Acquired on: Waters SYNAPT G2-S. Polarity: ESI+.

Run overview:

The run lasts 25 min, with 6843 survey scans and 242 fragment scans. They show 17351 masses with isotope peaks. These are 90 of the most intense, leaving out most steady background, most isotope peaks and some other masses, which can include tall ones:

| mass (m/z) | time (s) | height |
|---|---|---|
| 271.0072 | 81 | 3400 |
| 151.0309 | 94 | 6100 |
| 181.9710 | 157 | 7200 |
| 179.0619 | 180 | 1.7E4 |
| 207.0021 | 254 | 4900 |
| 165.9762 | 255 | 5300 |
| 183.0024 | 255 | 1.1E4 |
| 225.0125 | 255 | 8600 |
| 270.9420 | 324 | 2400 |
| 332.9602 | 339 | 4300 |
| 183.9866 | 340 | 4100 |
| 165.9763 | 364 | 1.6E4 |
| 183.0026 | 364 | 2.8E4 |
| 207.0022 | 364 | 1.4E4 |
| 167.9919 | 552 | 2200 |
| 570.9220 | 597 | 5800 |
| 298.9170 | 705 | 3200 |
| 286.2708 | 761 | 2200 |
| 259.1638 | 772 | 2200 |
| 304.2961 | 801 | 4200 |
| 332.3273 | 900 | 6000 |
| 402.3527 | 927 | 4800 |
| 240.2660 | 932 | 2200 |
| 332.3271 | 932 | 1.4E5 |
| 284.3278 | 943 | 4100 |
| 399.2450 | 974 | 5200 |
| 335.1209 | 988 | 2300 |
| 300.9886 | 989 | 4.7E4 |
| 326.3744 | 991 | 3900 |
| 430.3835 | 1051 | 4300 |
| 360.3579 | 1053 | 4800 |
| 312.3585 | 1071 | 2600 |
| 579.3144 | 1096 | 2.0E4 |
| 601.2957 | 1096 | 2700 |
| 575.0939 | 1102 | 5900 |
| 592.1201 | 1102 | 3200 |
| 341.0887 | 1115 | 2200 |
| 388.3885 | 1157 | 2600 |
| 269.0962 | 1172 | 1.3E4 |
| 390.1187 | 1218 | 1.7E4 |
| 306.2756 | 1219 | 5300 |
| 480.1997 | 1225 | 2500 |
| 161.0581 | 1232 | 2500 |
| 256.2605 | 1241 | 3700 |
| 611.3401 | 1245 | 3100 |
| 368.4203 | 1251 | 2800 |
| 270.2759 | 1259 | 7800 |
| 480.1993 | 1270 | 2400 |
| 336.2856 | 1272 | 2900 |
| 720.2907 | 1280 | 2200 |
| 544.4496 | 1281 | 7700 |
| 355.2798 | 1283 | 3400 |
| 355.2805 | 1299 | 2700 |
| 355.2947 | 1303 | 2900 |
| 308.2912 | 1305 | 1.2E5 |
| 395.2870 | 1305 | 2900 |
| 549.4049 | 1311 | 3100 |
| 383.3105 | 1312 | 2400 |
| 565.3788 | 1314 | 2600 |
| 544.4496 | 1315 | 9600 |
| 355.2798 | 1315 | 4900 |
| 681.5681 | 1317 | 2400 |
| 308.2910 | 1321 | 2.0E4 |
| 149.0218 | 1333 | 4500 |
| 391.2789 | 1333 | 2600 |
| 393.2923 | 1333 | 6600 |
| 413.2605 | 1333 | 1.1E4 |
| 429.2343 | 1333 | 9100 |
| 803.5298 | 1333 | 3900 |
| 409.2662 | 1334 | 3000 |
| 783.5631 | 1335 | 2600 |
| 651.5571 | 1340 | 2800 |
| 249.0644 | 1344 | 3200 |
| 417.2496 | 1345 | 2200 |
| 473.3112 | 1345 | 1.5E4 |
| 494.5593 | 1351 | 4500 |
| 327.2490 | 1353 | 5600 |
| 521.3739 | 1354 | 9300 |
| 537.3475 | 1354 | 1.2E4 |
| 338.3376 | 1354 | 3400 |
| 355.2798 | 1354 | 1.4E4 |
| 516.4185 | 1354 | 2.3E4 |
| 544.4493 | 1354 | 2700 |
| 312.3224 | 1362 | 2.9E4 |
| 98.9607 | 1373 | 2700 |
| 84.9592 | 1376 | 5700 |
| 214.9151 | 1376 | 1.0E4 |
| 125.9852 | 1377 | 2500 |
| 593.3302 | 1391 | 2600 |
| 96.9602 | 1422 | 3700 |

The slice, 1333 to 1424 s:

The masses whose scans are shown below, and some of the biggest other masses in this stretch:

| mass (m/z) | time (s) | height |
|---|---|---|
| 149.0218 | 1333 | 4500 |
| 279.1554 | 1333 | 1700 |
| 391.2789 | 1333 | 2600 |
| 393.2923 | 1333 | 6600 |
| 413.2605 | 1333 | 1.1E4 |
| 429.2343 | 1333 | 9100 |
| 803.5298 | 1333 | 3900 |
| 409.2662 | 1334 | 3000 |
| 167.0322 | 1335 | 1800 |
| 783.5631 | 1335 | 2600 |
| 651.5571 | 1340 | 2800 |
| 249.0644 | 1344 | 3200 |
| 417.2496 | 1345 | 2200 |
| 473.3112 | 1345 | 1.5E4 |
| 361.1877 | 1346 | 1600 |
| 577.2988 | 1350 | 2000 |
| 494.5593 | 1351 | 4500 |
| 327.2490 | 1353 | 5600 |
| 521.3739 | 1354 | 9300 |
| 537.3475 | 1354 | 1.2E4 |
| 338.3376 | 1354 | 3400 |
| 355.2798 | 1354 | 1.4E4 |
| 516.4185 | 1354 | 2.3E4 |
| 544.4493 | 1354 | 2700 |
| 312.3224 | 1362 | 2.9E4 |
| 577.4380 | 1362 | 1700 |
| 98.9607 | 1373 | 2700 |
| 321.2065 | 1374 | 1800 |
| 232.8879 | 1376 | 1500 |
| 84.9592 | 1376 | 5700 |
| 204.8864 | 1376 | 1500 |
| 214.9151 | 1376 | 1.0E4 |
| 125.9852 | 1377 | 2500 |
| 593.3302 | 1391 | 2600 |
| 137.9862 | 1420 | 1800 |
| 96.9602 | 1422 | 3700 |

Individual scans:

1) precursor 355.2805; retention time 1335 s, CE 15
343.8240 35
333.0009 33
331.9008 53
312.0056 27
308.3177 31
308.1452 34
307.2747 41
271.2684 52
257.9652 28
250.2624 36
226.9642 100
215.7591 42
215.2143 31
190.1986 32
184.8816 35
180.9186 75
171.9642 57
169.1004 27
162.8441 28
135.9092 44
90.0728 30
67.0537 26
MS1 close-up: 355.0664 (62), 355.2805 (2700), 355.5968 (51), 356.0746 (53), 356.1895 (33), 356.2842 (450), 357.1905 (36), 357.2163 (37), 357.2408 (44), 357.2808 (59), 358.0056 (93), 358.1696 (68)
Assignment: Mass differences fit CH4S to 307.2747.

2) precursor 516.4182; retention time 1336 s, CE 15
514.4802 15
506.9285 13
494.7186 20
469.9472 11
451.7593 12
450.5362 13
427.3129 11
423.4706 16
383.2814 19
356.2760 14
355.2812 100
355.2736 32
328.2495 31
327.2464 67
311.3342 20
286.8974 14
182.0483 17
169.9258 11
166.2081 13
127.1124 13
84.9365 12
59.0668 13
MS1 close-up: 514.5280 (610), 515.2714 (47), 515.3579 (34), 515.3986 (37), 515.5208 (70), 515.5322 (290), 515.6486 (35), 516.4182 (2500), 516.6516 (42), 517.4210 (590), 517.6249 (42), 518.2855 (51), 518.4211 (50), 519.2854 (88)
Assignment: Composition C29H58NO6+; not identified further. A better scan would help confirm this. Some main peaks are unassigned, so the spectrum may be mixed.

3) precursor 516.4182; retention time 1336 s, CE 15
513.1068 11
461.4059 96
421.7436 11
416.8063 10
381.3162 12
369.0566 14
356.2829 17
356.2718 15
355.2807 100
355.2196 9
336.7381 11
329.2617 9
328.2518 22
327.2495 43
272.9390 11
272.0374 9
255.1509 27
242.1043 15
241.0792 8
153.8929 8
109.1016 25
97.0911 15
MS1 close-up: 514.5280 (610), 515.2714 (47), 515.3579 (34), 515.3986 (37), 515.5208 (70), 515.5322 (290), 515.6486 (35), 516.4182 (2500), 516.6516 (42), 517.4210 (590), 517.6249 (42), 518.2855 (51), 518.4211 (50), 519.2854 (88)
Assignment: Composition C29H58NO6+; not identified further. A better scan would help confirm this.
Annotated peaks: 109.1016 C8H13+; 327.2495 C19H35O4+ (C10H23NO2 lost); 355.2807 C21H39O4+ (C8H19NO2 lost)

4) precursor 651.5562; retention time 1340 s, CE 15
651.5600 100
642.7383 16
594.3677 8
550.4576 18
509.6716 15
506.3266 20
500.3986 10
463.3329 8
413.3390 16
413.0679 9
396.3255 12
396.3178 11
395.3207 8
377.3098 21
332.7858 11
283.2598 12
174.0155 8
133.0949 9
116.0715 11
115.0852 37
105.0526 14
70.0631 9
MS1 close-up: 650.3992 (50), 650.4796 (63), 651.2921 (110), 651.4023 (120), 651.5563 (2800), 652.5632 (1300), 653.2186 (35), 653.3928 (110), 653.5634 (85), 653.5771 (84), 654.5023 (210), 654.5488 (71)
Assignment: Unassigned.

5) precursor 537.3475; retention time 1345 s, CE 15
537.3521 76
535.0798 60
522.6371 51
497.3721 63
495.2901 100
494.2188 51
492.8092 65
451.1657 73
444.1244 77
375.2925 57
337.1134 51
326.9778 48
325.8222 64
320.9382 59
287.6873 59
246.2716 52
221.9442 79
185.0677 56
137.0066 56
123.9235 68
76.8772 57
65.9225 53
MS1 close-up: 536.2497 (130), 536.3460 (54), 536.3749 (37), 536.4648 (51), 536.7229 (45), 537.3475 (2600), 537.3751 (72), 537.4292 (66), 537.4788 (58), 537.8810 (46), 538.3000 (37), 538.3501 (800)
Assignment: Comes out with scan 2, and together they fit one molecule, C29H54O6, as [M+NH4]+ there and [M+K]+ here. The ion is then C29H54KO6+.

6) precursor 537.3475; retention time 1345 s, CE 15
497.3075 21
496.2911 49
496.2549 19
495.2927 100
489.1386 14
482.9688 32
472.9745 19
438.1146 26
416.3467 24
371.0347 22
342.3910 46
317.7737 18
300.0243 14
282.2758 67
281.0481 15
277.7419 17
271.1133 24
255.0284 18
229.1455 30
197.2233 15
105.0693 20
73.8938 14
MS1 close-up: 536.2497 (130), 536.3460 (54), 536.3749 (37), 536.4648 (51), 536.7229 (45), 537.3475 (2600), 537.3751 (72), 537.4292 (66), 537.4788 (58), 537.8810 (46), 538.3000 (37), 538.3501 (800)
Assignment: Elutes with scan 2, and together they fit one molecule, C29H54O6, as [M+NH4]+ there and [M+K]+ here. The ion is then C29H54KO6+.

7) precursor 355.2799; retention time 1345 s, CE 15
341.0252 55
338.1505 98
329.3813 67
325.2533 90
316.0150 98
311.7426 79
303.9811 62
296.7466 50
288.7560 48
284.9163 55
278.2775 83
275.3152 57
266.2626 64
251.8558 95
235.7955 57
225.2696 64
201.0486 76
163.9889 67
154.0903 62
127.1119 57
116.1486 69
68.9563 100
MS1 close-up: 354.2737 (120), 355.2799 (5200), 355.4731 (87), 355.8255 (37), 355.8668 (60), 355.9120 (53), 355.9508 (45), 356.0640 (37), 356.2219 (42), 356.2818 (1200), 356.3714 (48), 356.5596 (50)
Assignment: Appears at about the same time as scan 2, whose fragments include this mass, so it may be a piece formed before the scan. Going by this scan only: Composition C21H39O4+; not identified further. May be an in-source fragment. Some main peaks are unassigned, so the spectrum may be mixed.

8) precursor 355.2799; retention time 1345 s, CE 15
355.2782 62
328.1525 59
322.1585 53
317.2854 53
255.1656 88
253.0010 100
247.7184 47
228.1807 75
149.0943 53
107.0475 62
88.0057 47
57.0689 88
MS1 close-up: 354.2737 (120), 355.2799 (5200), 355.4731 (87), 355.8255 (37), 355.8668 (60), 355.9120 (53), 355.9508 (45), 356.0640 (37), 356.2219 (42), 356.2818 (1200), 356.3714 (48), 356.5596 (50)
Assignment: Appears at about the same time as scan 2, which has this ion among its fragments, so it may be a piece formed before the scan. Going by this scan only: Composition C21H39O4+; not identified further. May be an in-source fragment. Some main peaks are unassigned, so the spectrum may be mixed.

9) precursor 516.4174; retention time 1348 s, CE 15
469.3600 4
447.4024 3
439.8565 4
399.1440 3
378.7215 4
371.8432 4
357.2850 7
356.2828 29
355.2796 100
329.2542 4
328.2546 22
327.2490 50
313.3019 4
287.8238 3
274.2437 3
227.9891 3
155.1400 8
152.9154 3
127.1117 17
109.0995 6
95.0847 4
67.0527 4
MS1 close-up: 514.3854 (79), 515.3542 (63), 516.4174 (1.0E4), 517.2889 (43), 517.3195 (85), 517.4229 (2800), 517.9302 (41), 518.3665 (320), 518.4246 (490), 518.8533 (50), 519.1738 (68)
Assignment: Ion C29H58NO6+, likely [M+NH4]+ of C29H54O6; structure open.
Annotated peaks: 67.0527 C5H7+; 95.0847 C7H11+; 109.0995 C8H13+; 127.1117 C8H15O+; 327.2490 C19H35O4+ (C10H23NO2 lost); 355.2796 C21H39O4+ (C8H19NO2 lost)

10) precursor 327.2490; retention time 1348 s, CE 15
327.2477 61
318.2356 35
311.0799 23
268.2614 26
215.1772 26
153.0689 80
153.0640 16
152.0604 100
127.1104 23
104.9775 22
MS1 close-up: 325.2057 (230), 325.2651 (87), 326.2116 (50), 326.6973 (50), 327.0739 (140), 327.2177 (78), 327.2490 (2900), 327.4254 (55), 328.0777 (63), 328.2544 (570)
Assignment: Comes out with scan 9, whose fragments include this mass, so it may be a piece formed before the scan. Without that clue: Composition C19H35O4+; not identified further. May be an in-source fragment. Some main peaks are unassigned, so the spectrum may be mixed.

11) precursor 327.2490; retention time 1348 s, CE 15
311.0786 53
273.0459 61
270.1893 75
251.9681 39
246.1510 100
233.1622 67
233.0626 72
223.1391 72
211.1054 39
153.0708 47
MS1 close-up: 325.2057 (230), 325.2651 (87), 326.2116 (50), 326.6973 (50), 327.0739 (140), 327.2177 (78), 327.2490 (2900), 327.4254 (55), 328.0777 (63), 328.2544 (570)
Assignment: Elutes with scan 9, which has this ion among its fragments, so it may be a piece broken off in the ion source. From this scan alone: Composition C19H35O4+; not identified further. May be an in-source fragment. Some main peaks are unassigned, so the spectrum may be mixed.

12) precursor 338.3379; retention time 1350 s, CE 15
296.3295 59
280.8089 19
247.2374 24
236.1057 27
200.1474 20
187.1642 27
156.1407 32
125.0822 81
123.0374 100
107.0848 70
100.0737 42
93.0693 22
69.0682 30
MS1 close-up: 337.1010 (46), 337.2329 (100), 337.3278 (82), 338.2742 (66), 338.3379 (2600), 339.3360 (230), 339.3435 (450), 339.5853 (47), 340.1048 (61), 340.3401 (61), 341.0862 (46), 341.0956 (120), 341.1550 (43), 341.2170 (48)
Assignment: Tentative composition C22H44NO+. The call may need more than this one scan.

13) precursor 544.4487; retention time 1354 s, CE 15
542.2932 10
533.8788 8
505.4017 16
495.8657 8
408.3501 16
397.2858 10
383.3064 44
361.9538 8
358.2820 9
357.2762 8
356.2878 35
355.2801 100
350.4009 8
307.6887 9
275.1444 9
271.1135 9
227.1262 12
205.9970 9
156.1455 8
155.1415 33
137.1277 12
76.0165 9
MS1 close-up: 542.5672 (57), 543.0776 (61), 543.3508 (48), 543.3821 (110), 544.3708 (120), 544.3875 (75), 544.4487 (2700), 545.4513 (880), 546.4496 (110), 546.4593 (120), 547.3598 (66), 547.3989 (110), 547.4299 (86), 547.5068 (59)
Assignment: Candidate ion formulas, none certain: C31H63NO4P+, score 0.16.

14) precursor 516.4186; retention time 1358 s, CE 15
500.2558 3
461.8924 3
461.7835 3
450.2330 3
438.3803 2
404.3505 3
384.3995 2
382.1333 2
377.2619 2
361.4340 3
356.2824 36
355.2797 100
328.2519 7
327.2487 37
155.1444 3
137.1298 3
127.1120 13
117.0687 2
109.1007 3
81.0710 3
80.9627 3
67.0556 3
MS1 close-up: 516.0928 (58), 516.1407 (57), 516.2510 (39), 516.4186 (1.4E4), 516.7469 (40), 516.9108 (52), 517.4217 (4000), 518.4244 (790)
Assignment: Ion C29H58NO6+, likely [M+NH4]+ of C29H54O6; structure open. A better scan would help confirm this.
Annotated peaks: 127.1120 C8H15O+; 327.2487 C19H35O4+ (C10H23NO2 lost); 355.2797 C21H39O4+ (C8H19NO2 lost)

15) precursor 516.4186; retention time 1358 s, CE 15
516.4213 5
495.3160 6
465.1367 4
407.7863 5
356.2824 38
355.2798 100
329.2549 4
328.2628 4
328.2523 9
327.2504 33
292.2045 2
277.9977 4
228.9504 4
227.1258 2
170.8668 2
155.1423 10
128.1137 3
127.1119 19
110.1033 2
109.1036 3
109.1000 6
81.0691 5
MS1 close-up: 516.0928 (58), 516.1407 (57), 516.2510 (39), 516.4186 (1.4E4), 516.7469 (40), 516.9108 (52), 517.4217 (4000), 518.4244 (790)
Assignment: Ion C29H58NO6+, likely [M+NH4]+ of C29H54O6; structure open. A better scan would help confirm this.
Annotated peaks: 81.0691 C6H9+; 109.1000 C8H13+; 127.1119 C8H15O+; 155.1423 C10H19O+; 327.2504 C19H35O4+ (C10H23NO2 lost); 355.2798 C21H39O4+ (C8H19NO2 lost); 516.4213 precursor

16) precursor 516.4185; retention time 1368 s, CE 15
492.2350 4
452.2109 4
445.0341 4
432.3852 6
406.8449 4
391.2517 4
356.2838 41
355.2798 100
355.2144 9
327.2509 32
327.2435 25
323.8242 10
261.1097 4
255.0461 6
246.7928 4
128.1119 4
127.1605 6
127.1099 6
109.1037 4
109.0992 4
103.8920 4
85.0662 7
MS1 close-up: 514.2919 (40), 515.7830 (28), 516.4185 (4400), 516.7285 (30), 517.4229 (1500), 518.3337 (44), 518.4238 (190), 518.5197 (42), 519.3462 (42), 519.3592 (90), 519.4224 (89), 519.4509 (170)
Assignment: Candidate ion formulas, none certain: C29H59NO4P+, score 0.78. If right, neutral C29H58NO4P, [M+H]+. If C29H59NO4P+: assigned product ions: 127.1099 C8H15O+, 109.0992 C8H13+, 85.0662 C5H9O+.

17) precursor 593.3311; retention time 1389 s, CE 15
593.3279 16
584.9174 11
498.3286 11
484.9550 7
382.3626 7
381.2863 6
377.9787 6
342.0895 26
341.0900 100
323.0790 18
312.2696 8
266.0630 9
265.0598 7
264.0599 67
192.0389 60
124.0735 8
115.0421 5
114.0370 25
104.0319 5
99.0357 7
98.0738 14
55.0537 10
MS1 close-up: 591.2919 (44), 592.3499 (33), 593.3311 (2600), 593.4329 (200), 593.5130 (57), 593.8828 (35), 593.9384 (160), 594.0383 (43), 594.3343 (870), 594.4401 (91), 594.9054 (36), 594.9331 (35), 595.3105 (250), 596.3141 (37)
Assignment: Unassigned.

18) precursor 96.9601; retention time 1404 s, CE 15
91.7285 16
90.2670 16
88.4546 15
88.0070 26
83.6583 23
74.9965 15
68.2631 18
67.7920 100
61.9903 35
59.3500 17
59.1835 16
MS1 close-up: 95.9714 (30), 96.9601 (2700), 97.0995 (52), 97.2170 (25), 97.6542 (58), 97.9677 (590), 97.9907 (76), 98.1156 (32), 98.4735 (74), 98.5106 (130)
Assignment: Tentative composition C2H3Cl2+. Some main peaks are unassigned, so the spectrum may be mixed.

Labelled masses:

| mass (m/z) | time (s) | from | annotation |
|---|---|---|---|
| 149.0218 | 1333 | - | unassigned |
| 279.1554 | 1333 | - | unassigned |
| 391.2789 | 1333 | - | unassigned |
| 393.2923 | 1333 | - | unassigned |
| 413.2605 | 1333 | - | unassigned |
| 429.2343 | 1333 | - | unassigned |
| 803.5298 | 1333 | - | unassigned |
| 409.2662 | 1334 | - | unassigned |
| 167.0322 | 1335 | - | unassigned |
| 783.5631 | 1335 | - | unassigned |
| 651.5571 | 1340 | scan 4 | unassigned |
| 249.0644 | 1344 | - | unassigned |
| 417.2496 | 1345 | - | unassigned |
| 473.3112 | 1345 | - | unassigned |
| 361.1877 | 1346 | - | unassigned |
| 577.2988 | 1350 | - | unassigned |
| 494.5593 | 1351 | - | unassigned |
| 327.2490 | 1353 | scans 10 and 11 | probably C19H35O4+ (the spectrum may be mixed) |
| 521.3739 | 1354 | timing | probably [M+Na]+ of the molecule that gives 516.4185 (C29H54O6) |
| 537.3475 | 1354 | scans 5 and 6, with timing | probably [M+K]+ of the molecule that gives 516.4185 (C29H54O6) |
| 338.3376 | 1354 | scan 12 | tentatively C22H44NO+ |
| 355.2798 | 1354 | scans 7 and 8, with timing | C21H39O4+, probably an in-source fragment of the molecule that gives 516.4185 (C29H54O6) |
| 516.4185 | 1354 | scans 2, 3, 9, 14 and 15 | probably C29H54O6 [M+NH4]+ |
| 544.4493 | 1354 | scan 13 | unassigned |
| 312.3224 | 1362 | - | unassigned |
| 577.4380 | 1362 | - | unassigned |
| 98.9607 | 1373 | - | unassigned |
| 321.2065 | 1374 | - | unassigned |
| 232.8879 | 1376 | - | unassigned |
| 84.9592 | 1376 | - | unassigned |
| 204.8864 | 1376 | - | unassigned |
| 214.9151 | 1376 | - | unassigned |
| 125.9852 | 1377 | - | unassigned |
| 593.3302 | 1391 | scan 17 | unassigned |
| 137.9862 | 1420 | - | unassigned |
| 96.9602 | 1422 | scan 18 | tentatively C2H3Cl2+ (the spectrum may be mixed) |

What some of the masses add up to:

- At 1354 s, 4 masses probably come from one molecule, C29H54O6: 516.4185 [M+NH4]+, 521.3739 [M+Na]+, 537.3475 [M+K]+ and 355.2798 fragment.